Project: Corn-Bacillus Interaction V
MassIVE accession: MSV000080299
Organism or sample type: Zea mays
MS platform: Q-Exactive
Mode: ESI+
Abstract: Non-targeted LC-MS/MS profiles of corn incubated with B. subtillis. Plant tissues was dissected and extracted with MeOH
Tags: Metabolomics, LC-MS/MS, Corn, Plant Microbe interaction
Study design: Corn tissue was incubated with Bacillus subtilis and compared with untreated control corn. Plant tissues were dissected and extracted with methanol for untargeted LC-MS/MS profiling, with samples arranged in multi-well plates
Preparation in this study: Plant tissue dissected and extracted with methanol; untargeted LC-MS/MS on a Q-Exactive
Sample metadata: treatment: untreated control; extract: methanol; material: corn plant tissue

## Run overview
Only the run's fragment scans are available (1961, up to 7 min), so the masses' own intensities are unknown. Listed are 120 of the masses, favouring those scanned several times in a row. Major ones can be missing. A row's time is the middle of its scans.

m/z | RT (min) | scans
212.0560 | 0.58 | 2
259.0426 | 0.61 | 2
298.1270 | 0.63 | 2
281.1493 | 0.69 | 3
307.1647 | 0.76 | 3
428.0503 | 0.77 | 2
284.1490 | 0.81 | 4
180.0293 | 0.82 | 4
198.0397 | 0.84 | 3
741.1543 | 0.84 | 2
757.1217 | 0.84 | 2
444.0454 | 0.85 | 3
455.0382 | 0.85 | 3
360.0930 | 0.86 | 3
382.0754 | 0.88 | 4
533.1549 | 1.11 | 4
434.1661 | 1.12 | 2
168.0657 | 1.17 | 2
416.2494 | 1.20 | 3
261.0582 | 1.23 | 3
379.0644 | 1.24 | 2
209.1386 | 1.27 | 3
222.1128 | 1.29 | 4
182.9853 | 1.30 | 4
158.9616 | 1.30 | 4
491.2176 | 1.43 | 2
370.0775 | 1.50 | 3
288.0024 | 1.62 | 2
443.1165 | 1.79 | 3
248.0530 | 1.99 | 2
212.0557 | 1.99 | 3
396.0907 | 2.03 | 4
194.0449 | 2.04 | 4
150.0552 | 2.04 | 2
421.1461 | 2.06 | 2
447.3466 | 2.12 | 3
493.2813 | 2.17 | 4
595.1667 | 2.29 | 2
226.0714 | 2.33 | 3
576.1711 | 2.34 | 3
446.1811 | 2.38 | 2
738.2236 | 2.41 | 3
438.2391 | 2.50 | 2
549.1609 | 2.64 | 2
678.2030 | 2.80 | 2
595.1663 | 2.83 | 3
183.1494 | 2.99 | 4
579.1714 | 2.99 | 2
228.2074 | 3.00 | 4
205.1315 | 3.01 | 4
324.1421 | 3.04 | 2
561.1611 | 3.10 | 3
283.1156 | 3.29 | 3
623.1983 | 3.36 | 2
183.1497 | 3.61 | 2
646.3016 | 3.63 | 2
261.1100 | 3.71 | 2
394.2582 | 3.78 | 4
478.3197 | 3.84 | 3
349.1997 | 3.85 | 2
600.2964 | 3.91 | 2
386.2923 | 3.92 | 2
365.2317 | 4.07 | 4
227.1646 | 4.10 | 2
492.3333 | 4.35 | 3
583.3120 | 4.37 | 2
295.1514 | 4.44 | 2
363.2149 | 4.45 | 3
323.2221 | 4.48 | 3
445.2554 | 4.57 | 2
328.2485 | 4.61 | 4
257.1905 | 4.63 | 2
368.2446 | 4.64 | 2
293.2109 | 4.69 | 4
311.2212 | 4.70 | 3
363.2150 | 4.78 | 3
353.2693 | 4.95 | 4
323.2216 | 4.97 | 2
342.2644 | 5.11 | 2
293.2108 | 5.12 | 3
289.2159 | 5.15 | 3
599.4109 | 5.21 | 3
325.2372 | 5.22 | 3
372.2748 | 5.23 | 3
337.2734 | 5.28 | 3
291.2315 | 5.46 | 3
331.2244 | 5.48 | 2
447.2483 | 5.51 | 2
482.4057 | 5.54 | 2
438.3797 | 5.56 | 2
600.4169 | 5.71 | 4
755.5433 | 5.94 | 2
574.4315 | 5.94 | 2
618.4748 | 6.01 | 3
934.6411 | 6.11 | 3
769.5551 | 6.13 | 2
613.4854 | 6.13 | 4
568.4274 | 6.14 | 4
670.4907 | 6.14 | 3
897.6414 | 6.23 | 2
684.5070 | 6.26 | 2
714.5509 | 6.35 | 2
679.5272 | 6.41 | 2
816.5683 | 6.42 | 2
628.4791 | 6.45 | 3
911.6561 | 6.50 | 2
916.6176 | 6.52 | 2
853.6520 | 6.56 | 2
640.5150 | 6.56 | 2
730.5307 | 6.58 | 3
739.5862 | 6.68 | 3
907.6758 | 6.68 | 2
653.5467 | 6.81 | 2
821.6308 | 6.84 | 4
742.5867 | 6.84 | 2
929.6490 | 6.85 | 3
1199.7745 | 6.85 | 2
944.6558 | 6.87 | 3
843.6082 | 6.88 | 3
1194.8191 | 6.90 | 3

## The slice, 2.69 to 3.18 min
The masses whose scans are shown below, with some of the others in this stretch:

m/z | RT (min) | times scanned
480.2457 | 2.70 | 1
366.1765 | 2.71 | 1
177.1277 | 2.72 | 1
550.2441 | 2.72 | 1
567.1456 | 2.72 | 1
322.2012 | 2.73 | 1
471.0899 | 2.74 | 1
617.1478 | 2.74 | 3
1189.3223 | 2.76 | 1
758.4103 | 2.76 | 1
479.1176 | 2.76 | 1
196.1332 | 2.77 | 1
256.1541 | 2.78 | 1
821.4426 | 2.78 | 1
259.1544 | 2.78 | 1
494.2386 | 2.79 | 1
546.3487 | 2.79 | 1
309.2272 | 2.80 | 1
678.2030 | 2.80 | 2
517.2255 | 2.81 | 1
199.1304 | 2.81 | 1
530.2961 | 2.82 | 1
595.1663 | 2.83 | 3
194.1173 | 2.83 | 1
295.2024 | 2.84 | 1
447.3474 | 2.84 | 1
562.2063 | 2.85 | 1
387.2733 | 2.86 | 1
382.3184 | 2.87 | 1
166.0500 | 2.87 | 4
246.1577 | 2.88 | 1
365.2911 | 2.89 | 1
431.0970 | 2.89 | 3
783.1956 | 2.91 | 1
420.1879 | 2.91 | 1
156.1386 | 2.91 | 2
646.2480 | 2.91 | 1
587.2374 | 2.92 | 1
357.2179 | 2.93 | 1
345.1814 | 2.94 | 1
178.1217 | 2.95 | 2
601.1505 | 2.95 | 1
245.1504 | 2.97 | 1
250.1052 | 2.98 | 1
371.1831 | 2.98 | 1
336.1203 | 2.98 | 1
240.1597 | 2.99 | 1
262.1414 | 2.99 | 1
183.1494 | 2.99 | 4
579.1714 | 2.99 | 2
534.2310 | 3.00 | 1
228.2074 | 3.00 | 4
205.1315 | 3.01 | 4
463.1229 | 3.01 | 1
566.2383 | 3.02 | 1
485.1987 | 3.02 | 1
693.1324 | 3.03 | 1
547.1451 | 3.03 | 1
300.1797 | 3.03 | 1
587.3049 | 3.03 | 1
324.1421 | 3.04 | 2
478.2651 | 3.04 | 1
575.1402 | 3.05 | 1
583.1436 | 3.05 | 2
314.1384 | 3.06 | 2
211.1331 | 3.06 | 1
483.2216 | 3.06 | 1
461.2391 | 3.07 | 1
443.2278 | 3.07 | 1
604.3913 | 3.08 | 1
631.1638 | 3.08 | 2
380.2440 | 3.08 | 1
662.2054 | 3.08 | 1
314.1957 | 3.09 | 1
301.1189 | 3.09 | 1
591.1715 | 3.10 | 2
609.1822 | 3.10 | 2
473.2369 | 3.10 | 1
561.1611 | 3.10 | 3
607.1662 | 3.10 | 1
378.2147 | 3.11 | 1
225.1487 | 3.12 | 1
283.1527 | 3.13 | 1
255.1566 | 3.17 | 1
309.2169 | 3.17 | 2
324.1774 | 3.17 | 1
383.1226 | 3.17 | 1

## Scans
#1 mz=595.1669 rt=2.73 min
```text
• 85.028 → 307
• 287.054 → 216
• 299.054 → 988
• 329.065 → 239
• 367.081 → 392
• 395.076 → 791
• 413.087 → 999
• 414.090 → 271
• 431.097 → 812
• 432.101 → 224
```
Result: Ion formula C27H31O15+; adduct and structure open. Confidence 1.00.
Peak formulas, by exact mass:
85.028 C4H5O2+
287.054 C15H11O6+
299.054 C16H11O6+
329.065 C17H13O7+
367.081 C20H15O7+
413.087 C21H17O9+
431.097 C21H19O10+

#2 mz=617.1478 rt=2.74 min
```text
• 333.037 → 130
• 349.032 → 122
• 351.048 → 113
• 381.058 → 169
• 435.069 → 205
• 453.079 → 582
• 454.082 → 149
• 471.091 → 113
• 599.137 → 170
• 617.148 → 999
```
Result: Likely 2''-O-rhamnosylisoorietin, CC1OC(OC2C(c3c(O)cc4oc(-c5ccc(O)c(O)c5)cc(=O)c4c3O)OC(CO)C(O)C2O)C(O)C(O)C1O or a close isomer (C27H30O15, [M+Na]+). Confidence 0.85.
Possible structures for C27H30O15 [M+Na]+ (probability):
2''-O-rhamnosylisoorietin, CC1OC(OC2C(c3c(O)cc4oc(-c5ccc(O)c(O)c5)cc(=O)c4c3O)OC(CO)C(O)C2O)C(O)C(O)C1O: 0.33
Orientin 2''-O-rhamnoside, CC1OC(OC2C(c3c(O)cc(O)c4c(=O)cc(-c5ccc(O)c(O)c5)oc34)OC(CO)C(O)C2O)C(O)C(O)C1O: 0.04
other: 0.63
Peak formulas, by exact mass:
333.037 C17H10NaO6+
349.032 C17H10NaO7+
351.048 C17H12NaO7+
381.058 C18H14NaO8+
435.069 C21H16NaO9+
453.079 C21H18NaO10+
471.091 C21H20NaO11+
599.137 C27H28NaO14+
617.148 precursor

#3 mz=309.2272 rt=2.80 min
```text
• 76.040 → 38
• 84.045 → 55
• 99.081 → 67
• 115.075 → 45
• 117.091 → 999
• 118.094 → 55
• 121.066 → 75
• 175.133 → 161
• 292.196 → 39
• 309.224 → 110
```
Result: C15H33O6+; most likely C15H32O6 as [M+H]+. No structure assigned. Confidence 0.95. Likely class: Organooxygen compounds.
Possible structures for C15H32O6 [M+H]+ (probability):
OCCCOCCCOCCCOCCCOCCCO: 0.09
PPG (5), CC(O)COC(C)COC(C)COC(C)COC(C)CO: 0.05
other: 0.86
Peak formulas, by exact mass:
99.081 C6H11O+
115.075 C6H11O2+
117.091 C6H13O2+
175.133 C9H19O3+
309.224 precursor

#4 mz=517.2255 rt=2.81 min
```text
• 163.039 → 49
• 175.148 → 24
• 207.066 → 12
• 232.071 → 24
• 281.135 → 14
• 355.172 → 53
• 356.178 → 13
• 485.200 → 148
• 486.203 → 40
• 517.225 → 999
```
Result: C22H38NaO12+; most likely C22H38O12 as [M+Na]+. No structure assigned. Confidence 0.85.
Peak formulas, by exact mass:
163.039 C9H7O3+
175.148 C13H19+
207.066 C11H11O4+
281.135 C13H22NaO5+
355.172 C16H28NaO7+
485.200 C21H34NaO11+
517.225 precursor

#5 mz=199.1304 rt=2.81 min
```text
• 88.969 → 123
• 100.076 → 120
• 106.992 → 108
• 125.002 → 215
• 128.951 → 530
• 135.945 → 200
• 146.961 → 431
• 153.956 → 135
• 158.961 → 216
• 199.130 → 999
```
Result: No annotation.

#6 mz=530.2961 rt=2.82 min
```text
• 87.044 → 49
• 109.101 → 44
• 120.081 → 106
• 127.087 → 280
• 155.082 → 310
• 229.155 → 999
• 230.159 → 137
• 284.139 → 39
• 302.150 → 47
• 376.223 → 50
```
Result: C27H40N5O6+; most likely C27H39N5O6 as [M+H]+. No structure assigned. Confidence 0.97. Likely class: Polypeptides.
Possible structures for C27H39N5O6 [M+H]+ (probability):
CCC(C)C(NC(=O)C1CCCN1C(=O)C(Cc1ccccc1)NC(=O)C1CCCN1C(=O)CN)C(=O)O: 0.49
CC(C)CC(NC(=O)C1CCCN1C(=O)C(Cc1ccccc1)NC(=O)C1CCCN1C(=O)CN)C(=O)O: 0.21
other: 0.30
Peak formulas, by exact mass:
87.044 C4H7O2+
109.101 C8H13+
120.081 C8H10N+
127.087 C6H11N2O+
155.082 C7H11N2O2+
229.155 C11H21N2O3+
302.150 C16H20N3O3+
376.223 C20H30N3O4+

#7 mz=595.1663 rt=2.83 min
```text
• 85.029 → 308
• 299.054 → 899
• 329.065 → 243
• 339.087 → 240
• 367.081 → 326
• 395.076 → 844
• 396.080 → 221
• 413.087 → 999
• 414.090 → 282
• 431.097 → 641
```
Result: Appears at about the same time as scan 2, and the two masses fit one molecule, C27H30O15, as [M+Na]+ there and [M+H]+ here. That would make the ion C27H31O15+.
Peak formulas, by exact mass:
85.029 C4H5O2+
299.054 C16H11O6+
329.065 C17H13O7+
339.087 C19H15O6+
367.081 C20H15O7+
413.087 C21H17O9+
431.097 C21H19O10+

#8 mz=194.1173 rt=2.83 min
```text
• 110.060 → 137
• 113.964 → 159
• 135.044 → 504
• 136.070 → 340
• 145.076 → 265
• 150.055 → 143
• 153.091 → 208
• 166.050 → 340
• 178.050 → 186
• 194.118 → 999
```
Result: Tentative composition C11H16NO2+.

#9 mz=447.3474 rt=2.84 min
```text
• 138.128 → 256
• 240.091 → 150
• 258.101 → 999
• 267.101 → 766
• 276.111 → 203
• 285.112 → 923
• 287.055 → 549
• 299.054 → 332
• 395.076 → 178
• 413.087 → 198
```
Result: Tentative composition C28H47O4+. This scan alone may not settle the call. Some main peaks are unassigned, so the spectrum may be mixed.

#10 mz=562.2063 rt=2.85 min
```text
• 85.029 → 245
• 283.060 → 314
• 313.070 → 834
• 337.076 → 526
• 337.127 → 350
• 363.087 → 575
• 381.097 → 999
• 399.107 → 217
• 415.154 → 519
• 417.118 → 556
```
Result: Low-mass fragments fit 85.029 C4H5O2+.

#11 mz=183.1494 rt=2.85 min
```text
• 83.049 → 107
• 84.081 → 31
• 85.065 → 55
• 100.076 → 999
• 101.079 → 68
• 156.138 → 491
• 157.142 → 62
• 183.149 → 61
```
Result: C10H19N2O+; most likely C10H18N2O as [M+H]+. No structure assigned. Confidence 0.97.
Peak formulas, by exact mass:
83.049 C5H7O+
85.065 C5H9O+
100.076 C5H10NO+
156.138 C9H18NO+
183.149 precursor

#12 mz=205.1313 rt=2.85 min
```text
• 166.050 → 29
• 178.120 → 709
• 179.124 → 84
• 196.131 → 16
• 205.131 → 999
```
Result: Appears at about the same time as scan 11, and together they fit one molecule, C10H18N2O, as [M+H]+ there and [M+Na]+ here. That would make the ion C10H18N2NaO+.
Peak formulas, by exact mass:
178.120 C9H17NNaO+
205.131 precursor

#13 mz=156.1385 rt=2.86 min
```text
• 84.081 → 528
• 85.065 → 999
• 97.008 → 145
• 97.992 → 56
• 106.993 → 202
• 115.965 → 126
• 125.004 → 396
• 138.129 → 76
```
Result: Ion formula C9H18NO+; adduct and structure open. May be an in-source fragment. Confidence 0.92.
Peak formulas, by exact mass:
84.081 C5H10N+
85.065 C5H9O+

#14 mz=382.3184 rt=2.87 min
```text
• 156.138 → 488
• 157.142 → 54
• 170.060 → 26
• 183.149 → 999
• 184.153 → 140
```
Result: Ion formula C20H40N5O2+; adduct and structure open. Another ion of the same compound would help confirm this. Confidence 0.96.
Peak formulas, by exact mass:
156.138 C9H18NO+
183.149 C10H19N2O+

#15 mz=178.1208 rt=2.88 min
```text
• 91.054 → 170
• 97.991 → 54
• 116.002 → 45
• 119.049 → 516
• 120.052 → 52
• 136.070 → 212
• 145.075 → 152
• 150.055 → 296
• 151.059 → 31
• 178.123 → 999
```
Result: Low-mass fragments fit 91.054 C7H7+.

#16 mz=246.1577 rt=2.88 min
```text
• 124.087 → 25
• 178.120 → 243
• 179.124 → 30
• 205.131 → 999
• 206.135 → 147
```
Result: Ion formula C12H21N3NaO+; adduct and structure open. Another ion of the same compound would help confirm this. Confidence 0.91.
Peak formulas, by exact mass:
178.120 C9H17NNaO+
205.131 C10H18N2NaO+

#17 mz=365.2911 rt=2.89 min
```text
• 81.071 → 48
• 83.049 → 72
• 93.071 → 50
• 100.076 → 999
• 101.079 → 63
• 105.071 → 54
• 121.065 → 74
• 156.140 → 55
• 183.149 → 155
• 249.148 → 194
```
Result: Ion formula C20H37N4O2+; adduct and structure open. Another ion of the same compound would help confirm this. Confidence 0.95.
Peak formulas, by exact mass:
81.071 C6H9+
83.049 C5H7O+
93.071 C7H9+
100.076 C5H10NO+
105.071 C8H9+
121.065 C8H9O+
183.149 C10H19N2O+
249.148 C13H19N3O2+•

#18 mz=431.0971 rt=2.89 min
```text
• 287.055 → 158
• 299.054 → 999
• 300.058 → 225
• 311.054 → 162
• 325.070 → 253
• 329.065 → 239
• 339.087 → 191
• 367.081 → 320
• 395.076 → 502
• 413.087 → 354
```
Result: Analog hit: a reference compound | O=C1c2c(O)cc(O)cc2OC(c2ccc(O)c(OC3OC(CO)C(O)C(O)C3O)c2)C1O | [M+H-H2O]+ | delta -18.0106 | -H2O. Ion formula C21H19O10+. The formula is firmer than the structure.
Peak formulas, by exact mass:
287.055 C15H11O6+
299.054 C16H11O6+
311.054 C17H11O6+
325.070 C18H13O6+
329.065 C17H13O7+
339.087 C19H15O6+
367.081 C20H15O7+
395.076 C21H15O8+
413.087 C21H17O9+

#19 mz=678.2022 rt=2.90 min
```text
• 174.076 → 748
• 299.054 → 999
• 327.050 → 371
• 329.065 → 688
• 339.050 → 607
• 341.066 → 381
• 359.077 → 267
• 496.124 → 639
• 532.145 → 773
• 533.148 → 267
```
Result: C31H36NO16+; most likely C31H35NO16 as [M+H]+. No structure assigned. Confidence 0.92.
Peak formulas, by exact mass:
174.076 C7H12NO4+
299.054 C16H11O6+
327.050 C17H11O7+
329.065 C17H13O7+
339.050 C18H11O7+
341.066 C18H13O7+
359.077 C18H15O8+
496.124 C25H22NO10+
532.145 C25H26NO12+

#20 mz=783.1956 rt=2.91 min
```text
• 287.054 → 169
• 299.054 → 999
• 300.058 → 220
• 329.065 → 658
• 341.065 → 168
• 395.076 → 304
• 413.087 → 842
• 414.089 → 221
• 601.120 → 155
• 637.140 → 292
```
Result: C34H39O21+; most likely C34H38O21 as [M+H]+. No structure assigned. Confidence 0.87.
Peak formulas, by exact mass:
287.054 C15H11O6+
299.054 C16H11O6+
329.065 C17H13O7+
341.065 C18H13O7+
395.076 C21H15O8+
413.087 C21H17O9+
601.120 C28H25O15+
637.140 C28H29O17+

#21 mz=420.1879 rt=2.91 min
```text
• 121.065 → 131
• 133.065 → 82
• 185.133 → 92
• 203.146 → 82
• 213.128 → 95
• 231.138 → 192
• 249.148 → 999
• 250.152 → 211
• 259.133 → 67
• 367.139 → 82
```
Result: Unknown.

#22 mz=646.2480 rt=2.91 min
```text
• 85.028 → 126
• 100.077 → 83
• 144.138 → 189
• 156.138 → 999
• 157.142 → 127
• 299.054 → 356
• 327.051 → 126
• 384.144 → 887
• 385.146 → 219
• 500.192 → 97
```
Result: Low-mass fragments fit 100.077 C5H10NO+, 85.028 C4H5O2+.

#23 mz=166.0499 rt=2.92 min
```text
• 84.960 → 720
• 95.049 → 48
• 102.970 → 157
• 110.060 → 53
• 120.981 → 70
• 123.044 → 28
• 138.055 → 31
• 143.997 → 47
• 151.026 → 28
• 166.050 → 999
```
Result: Probably not a sample metabolite as such: calcium adduct ion, CaC2H12N3O3+. Confidence 0.59.

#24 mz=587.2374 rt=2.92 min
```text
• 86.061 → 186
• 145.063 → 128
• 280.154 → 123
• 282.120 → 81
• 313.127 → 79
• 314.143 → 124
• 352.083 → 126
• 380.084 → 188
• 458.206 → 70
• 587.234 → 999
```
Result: Low-mass fragments fit 86.061 C4H8NO+.

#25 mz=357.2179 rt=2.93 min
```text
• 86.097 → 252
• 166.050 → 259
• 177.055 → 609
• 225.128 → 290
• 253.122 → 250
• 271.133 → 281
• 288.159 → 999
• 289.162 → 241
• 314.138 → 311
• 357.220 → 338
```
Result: Low-mass fragments fit 86.097 C5H12N+.

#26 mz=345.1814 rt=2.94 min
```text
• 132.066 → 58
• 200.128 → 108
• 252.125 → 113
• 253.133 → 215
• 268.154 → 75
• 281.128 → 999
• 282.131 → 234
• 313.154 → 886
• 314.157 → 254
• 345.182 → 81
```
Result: C19H25N2O4+; most likely C19H24N2O4 as [M+H]+. No structure assigned. Confidence 0.86.
Peak formulas, by exact mass:
132.066 C5H10NO3+
200.128 C10H18NO3+
252.125 C16H16N2O+•
253.133 C16H17N2O+
268.154 C14H22NO4+
281.128 C17H17N2O2+
313.154 C18H21N2O3+
345.182 precursor

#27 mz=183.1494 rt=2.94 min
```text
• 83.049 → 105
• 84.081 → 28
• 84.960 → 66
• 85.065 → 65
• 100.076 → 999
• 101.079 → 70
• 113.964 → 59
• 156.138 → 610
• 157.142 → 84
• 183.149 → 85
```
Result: C10H19N2O+; most likely C10H18N2O as [M+H]+. No structure assigned. Confidence 0.93.
Peak formulas, by exact mass:
83.049 C5H7O+
85.065 C5H9O+
100.076 C5H10NO+
156.138 C9H18NO+
183.149 precursor

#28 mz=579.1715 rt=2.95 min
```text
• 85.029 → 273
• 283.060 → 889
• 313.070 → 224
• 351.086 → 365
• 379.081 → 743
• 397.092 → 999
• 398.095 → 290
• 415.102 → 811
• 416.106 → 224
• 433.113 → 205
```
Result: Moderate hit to isovitexin 2''-O-rhamnoside, CC1OC(OC2C(c3c(O)cc4oc(-c5ccc(O)cc5)cc(=O)c4c3O)OC(CO)C(O)C2O)C(O)C(O)C1O; C27H30O14 as [M+H]+. The formula is firmer than the structure. Ambiguous: Vitexin-2''-O-rhamnoside (CC1OC(OC2C(c3c(O)cc(O)c4c(=O)cc(-c5ccc(O)cc5)oc34)OC(CO)C(O)C2O)C(O)C(O)C1O) fits too. (Phenylpropanoids and polyketides > Flavonoids).
Peak formulas, by exact mass:
85.029 C4H5O2+
283.060 C16H11O5+
313.070 C17H13O6+
351.086 C20H15O6+
397.092 C21H17O8+
415.102 C21H19O9+
433.113 C21H21O10+

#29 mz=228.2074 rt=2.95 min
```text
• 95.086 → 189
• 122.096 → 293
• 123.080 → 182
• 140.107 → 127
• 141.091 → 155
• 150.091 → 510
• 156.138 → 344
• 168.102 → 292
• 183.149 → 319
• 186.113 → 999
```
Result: Tentative composition C12H26N3O+. This scan alone may not settle the call. Some main peaks are unassigned, so the spectrum may be mixed.

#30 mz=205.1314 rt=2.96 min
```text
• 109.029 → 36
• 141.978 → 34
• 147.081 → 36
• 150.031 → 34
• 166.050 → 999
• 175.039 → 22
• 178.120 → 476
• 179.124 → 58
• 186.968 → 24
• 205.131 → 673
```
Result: Comes out with scan 11, and the two masses fit one molecule, C10H18N2O, as [M+H]+ there and [M+Na]+ here. That would make the ion C10H18N2NaO+.

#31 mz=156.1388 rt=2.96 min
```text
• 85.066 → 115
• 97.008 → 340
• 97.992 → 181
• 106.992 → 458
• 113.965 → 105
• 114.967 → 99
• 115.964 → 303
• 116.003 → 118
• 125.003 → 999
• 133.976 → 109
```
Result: Ion formula C9H18NO+; adduct and structure open. May be an in-source fragment. Some main peaks are unassigned, so the spectrum may be mixed.

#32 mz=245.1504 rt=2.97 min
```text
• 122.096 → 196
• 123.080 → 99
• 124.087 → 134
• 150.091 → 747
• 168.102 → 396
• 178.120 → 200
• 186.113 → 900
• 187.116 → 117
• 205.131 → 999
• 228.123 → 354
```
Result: C11H21N2O4+; most likely C11H17NO4 as [M+NH4]+. No structure assigned. Confidence 0.95.
Peak formulas, by exact mass:
122.096 C8H12N+
123.080 C8H11O+
150.091 C9H12NO+
168.102 C9H14NO2+
186.113 C9H16NO3+
228.123 C11H18NO4+

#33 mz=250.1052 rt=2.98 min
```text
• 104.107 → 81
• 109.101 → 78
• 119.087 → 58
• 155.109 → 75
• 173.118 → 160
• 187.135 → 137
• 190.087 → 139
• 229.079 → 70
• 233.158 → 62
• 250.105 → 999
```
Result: Elutes with scan 32, and the two masses fit one molecule, C11H17NO4, as [M+NH4]+ there and [M+Na]+ here. That would make the ion C11H17NNaO4+.

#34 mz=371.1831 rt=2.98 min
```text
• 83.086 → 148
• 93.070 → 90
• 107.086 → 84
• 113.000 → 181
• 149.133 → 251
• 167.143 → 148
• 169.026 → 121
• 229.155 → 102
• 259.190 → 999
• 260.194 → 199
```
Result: Tentative composition C20H28NaO5+. This spectrum alone may not be enough to confirm it.

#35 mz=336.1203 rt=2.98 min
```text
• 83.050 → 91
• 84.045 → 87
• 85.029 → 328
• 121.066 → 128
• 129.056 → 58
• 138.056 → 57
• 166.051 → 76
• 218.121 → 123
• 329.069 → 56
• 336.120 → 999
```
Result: [M+Na]+ of C18H19NO4, probably feruloyltyramine, COc1cc(C=CC(=O)NCCc2ccc(O)cc2)ccc1O. Another ion of the same compound would help confirm this. Confidence 0.75.
Peak formulas, by exact mass:
83.050 C5H7O+
84.045 C4H6NO+
85.029 C4H5O2+
129.056 C7H8NNa+•
336.120 precursor

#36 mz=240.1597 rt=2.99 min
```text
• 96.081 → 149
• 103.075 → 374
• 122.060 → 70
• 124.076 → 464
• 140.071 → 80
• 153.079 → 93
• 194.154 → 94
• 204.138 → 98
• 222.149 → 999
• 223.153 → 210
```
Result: Ion formula C13H22NO3+; adduct and structure open. Confidence 1.00.
Peak formulas, by exact mass:
96.081 C6H10N+
103.075 C5H11O2+
122.060 C7H8NO+
124.076 C7H10NO+
140.071 C7H10NO2+
194.154 C12H20NO+
204.138 C13H18NO+
222.149 C13H20NO2+

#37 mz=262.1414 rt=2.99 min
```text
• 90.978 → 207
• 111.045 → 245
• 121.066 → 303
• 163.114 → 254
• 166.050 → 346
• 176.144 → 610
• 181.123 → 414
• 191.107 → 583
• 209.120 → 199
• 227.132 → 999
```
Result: Not annotated.

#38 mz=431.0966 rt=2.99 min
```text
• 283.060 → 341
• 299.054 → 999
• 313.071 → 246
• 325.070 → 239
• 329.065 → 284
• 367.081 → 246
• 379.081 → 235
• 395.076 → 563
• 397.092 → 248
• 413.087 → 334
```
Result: C21H19O10+; most likely C21H18O10 as [M+H]+. No structure assigned. Confidence 0.86. Likely class: Flavonoids.
Possible structures for C21H18O10 [M+H]+ (probability):
Derhamnosylmaysin, CC1OC(c2c(O)cc3oc(-c4ccc(O)c(O)c4)cc(=O)c3c2O)C(O)C(O)C1=O: 0.12
other: 0.88
Peak formulas, by exact mass:
283.060 C16H11O5+
299.054 C16H11O6+
313.071 C17H13O6+
325.070 C18H13O6+
329.065 C17H13O7+
367.081 C20H15O7+
395.076 C21H15O8+
413.087 C21H17O9+

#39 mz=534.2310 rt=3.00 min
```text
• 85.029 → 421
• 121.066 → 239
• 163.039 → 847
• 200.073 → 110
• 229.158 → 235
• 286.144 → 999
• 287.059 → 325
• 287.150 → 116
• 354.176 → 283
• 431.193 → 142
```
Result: Low-mass fragments fit 85.029 C4H5O2+.

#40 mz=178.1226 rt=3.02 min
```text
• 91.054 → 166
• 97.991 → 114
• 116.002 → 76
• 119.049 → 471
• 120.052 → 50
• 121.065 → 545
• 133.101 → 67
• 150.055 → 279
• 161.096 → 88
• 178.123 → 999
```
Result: Ion formula C11H16NO+; adduct and structure open. Confidence 0.96.
Peak formulas, by exact mass:
91.054 C7H7+
119.049 C8H7O+
121.065 C8H9O+
133.101 C10H13+
161.096 C11H13O+
178.123 precursor

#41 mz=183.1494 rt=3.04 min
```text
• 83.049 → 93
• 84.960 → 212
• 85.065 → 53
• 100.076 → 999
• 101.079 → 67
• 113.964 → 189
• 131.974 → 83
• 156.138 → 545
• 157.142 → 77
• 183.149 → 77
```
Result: C10H19N2O+; most likely C10H18N2O as [M+H]+. No structure assigned. This scan alone may not settle the call. Confidence 0.88.
Peak formulas, by exact mass:
83.049 C5H7O+
85.065 C5H9O+
100.076 C5H10NO+
156.138 C9H18NO+
183.149 precursor

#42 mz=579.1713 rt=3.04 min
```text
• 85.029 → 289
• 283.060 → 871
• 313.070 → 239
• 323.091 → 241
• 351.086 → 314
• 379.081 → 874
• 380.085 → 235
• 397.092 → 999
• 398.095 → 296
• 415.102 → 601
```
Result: Likely isovitexin 2''-O-rhamnoside, CC1OC(OC2C(c3c(O)cc4oc(-c5ccc(O)cc5)cc(=O)c4c3O)OC(CO)C(O)C2O)C(O)C(O)C1O or a close isomer (C27H30O14, [M+H]+). Confidence 0.70.
Peak formulas, by exact mass:
85.029 C4H5O2+
283.060 C16H11O5+
313.070 C17H13O6+
323.091 C19H15O5+
351.086 C20H15O6+
397.092 C21H17O8+
415.102 C21H19O9+

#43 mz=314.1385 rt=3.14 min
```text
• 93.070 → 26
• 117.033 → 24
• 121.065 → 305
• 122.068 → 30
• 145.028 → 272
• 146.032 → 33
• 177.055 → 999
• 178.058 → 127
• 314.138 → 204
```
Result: Appears at about the same time as scan 35, and the two masses fit one molecule, C18H19NO4, as [M+Na]+ there and [M+H]+ here. Putatively feruloyltyramine (C18H19NO4, [M+H]+): COc1cc(C=CC(O)=NCCc2ccc(O)cc2)ccc1O.
Peak formulas, by exact mass:
93.070 C7H9+
117.033 C8H5O+
121.065 C8H9O+ (piece *CCc1ccc(O)cc1)
145.028 C9H5O2+
177.055 C10H9O3+
314.138 precursor

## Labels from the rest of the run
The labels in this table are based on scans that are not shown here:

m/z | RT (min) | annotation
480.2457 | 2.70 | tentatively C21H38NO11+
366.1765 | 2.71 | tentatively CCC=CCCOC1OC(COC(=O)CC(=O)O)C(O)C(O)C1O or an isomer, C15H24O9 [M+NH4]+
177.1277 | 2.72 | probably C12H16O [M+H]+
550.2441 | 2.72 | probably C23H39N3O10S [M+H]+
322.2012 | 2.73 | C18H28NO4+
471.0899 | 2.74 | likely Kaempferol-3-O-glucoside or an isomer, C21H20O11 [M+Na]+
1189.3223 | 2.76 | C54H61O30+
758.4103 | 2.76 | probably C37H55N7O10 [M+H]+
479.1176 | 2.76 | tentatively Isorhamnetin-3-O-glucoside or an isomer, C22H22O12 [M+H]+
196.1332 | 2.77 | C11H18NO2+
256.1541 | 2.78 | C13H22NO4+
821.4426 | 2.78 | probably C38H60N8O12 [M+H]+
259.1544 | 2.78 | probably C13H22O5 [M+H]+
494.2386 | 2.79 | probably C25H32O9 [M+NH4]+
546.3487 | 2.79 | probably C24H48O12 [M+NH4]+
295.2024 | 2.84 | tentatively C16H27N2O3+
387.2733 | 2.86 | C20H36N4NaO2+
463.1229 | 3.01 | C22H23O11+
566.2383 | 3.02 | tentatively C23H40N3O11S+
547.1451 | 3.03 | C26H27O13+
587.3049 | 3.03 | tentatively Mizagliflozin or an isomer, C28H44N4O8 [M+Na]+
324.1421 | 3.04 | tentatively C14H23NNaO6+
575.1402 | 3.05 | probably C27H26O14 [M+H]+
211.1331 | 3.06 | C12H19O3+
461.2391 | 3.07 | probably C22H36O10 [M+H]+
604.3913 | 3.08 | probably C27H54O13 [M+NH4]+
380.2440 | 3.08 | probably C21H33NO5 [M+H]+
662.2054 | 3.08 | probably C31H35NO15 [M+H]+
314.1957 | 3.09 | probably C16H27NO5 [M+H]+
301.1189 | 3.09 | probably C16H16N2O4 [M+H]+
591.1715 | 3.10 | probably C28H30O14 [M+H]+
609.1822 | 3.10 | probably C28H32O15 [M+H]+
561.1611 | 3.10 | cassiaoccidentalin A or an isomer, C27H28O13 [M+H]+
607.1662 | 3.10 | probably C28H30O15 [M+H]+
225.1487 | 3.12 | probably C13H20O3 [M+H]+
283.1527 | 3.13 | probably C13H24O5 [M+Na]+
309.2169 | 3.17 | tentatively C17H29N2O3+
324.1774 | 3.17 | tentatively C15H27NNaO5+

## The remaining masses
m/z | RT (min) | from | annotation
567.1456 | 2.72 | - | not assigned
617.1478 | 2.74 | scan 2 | likely 2''-O-rhamnosylisoorietin or an isomer, C27H30O15 [M+Na]+
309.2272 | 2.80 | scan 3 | probably C15H32O6 [M+H]+
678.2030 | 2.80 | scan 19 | probably C31H35NO16 [M+H]+
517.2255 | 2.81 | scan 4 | probably C22H38O12 [M+Na]+
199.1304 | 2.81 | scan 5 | not assigned
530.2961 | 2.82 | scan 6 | probably C27H39N5O6 [M+H]+
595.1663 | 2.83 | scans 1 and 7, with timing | probably [M+H]+ of the molecule that gives 617.1478 (likely 2''-O-rhamnosylisoorietin or an isomer)
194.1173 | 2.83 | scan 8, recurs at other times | tentatively C11H16NO2+ (perhaps background, or a peak's tail)
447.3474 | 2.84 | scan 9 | tentatively C28H47O4+ (the spectrum may be mixed)
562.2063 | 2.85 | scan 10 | not assigned
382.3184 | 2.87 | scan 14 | probably C20H40N5O2+
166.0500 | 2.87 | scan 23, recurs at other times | probably a calcium adduct ion (perhaps background, or a peak's tail)
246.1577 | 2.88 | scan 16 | probably C12H21N3NaO+
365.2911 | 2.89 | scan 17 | probably C20H37N4O2+
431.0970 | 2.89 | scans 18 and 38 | probably C21H18O10 [M+H]+
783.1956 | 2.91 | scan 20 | probably C34H38O21 [M+H]+
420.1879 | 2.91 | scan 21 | not assigned
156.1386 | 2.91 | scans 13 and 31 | probably C9H18NO+
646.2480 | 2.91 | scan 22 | not assigned
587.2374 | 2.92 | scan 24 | not assigned
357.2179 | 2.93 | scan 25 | not assigned
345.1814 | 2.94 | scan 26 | probably C19H24N2O4 [M+H]+
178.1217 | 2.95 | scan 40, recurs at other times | C11H16NO+ (perhaps background, or a peak's tail)
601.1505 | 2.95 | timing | probably [M+Na]+ of the molecule that gives 579.1714 (likely isovitexin 2''-O-rhamnoside or an isomer)
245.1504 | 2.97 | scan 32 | probably C11H17NO4 [M+NH4]+
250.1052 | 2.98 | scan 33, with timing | probably [M+Na]+ of the molecule that gives 245.1504 (C11H17NO4)
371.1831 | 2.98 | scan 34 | tentatively C20H28NaO5+
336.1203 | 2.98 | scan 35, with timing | probably [M+Na]+ of the molecule that gives 314.1384 (putatively feruloyltyramine)
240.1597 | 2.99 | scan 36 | C13H22NO3+
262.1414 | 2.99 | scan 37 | not assigned
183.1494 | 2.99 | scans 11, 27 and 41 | probably C10H18N2O [M+H]+
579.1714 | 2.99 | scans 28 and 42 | likely isovitexin 2''-O-rhamnoside or an isomer, C27H30O14 [M+H]+
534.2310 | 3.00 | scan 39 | not assigned
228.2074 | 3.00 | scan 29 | tentatively C12H26N3O+ (the spectrum may be mixed)
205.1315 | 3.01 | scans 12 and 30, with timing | probably [M+Na]+ of the molecule that gives 183.1494 (C10H18N2O)
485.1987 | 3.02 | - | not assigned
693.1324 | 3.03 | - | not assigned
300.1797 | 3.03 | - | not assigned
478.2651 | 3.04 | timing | probably [M+NH4]+ of the molecule that gives 461.2391 (C22H36O10)
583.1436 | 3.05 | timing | probably [M+Na]+ of the molecule that gives 561.1611 (cassiaoccidentalin A or an isomer)
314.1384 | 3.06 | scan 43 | putatively feruloyltyramine, C18H19NO4 [M+H]+
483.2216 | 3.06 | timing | probably [M+Na]+ of the molecule that gives 461.2391 (C22H36O10)
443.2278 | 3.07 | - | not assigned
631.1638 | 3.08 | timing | probably [M+Na]+ of the molecule that gives 609.1822 (C28H32O15)
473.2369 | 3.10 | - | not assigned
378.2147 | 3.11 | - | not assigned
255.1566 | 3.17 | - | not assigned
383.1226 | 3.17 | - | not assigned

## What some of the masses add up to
- At 2.74 min, 2 masses probably come from one molecule, likely 2''-O-rhamnosylisoorietin or an isomer (C27H30O15): 617.1478 [M+Na]+ and 595.1663 [M+H]+.
- At 2.97 min, 2 masses probably come from one molecule, C11H17NO4: 245.1504 [M+NH4]+ and 250.1052 [M+Na]+.
- At 2.99 min, 2 masses probably come from one molecule, C10H18N2O: 183.1494 [M+H]+ and 205.1315 [M+Na]+.
- At 2.99 min, 2 masses probably come from one molecule, likely isovitexin 2''-O-rhamnoside or an isomer (C27H30O14): 579.1714 [M+H]+ and 601.1505 [M+Na]+.
- At 3.06 min, 2 masses probably come from one molecule, putatively feruloyltyramine (C18H19NO4): 314.1384 [M+H]+ and 336.1203 [M+Na]+.
- At 3.07 min, 3 masses probably come from one molecule, C22H36O10: 461.2391 [M+H]+, 483.2216 [M+Na]+ and 478.2651 [M+NH4]+.
- At 3.10 min, 2 masses probably come from one molecule, C28H32O15: 609.1822 [M+H]+ and 631.1638 [M+Na]+.
- At 3.10 min, 2 masses probably come from one molecule, cassiaoccidentalin A or an isomer (C27H28O13): 561.1611 [M+H]+ and 583.1436 [M+Na]+.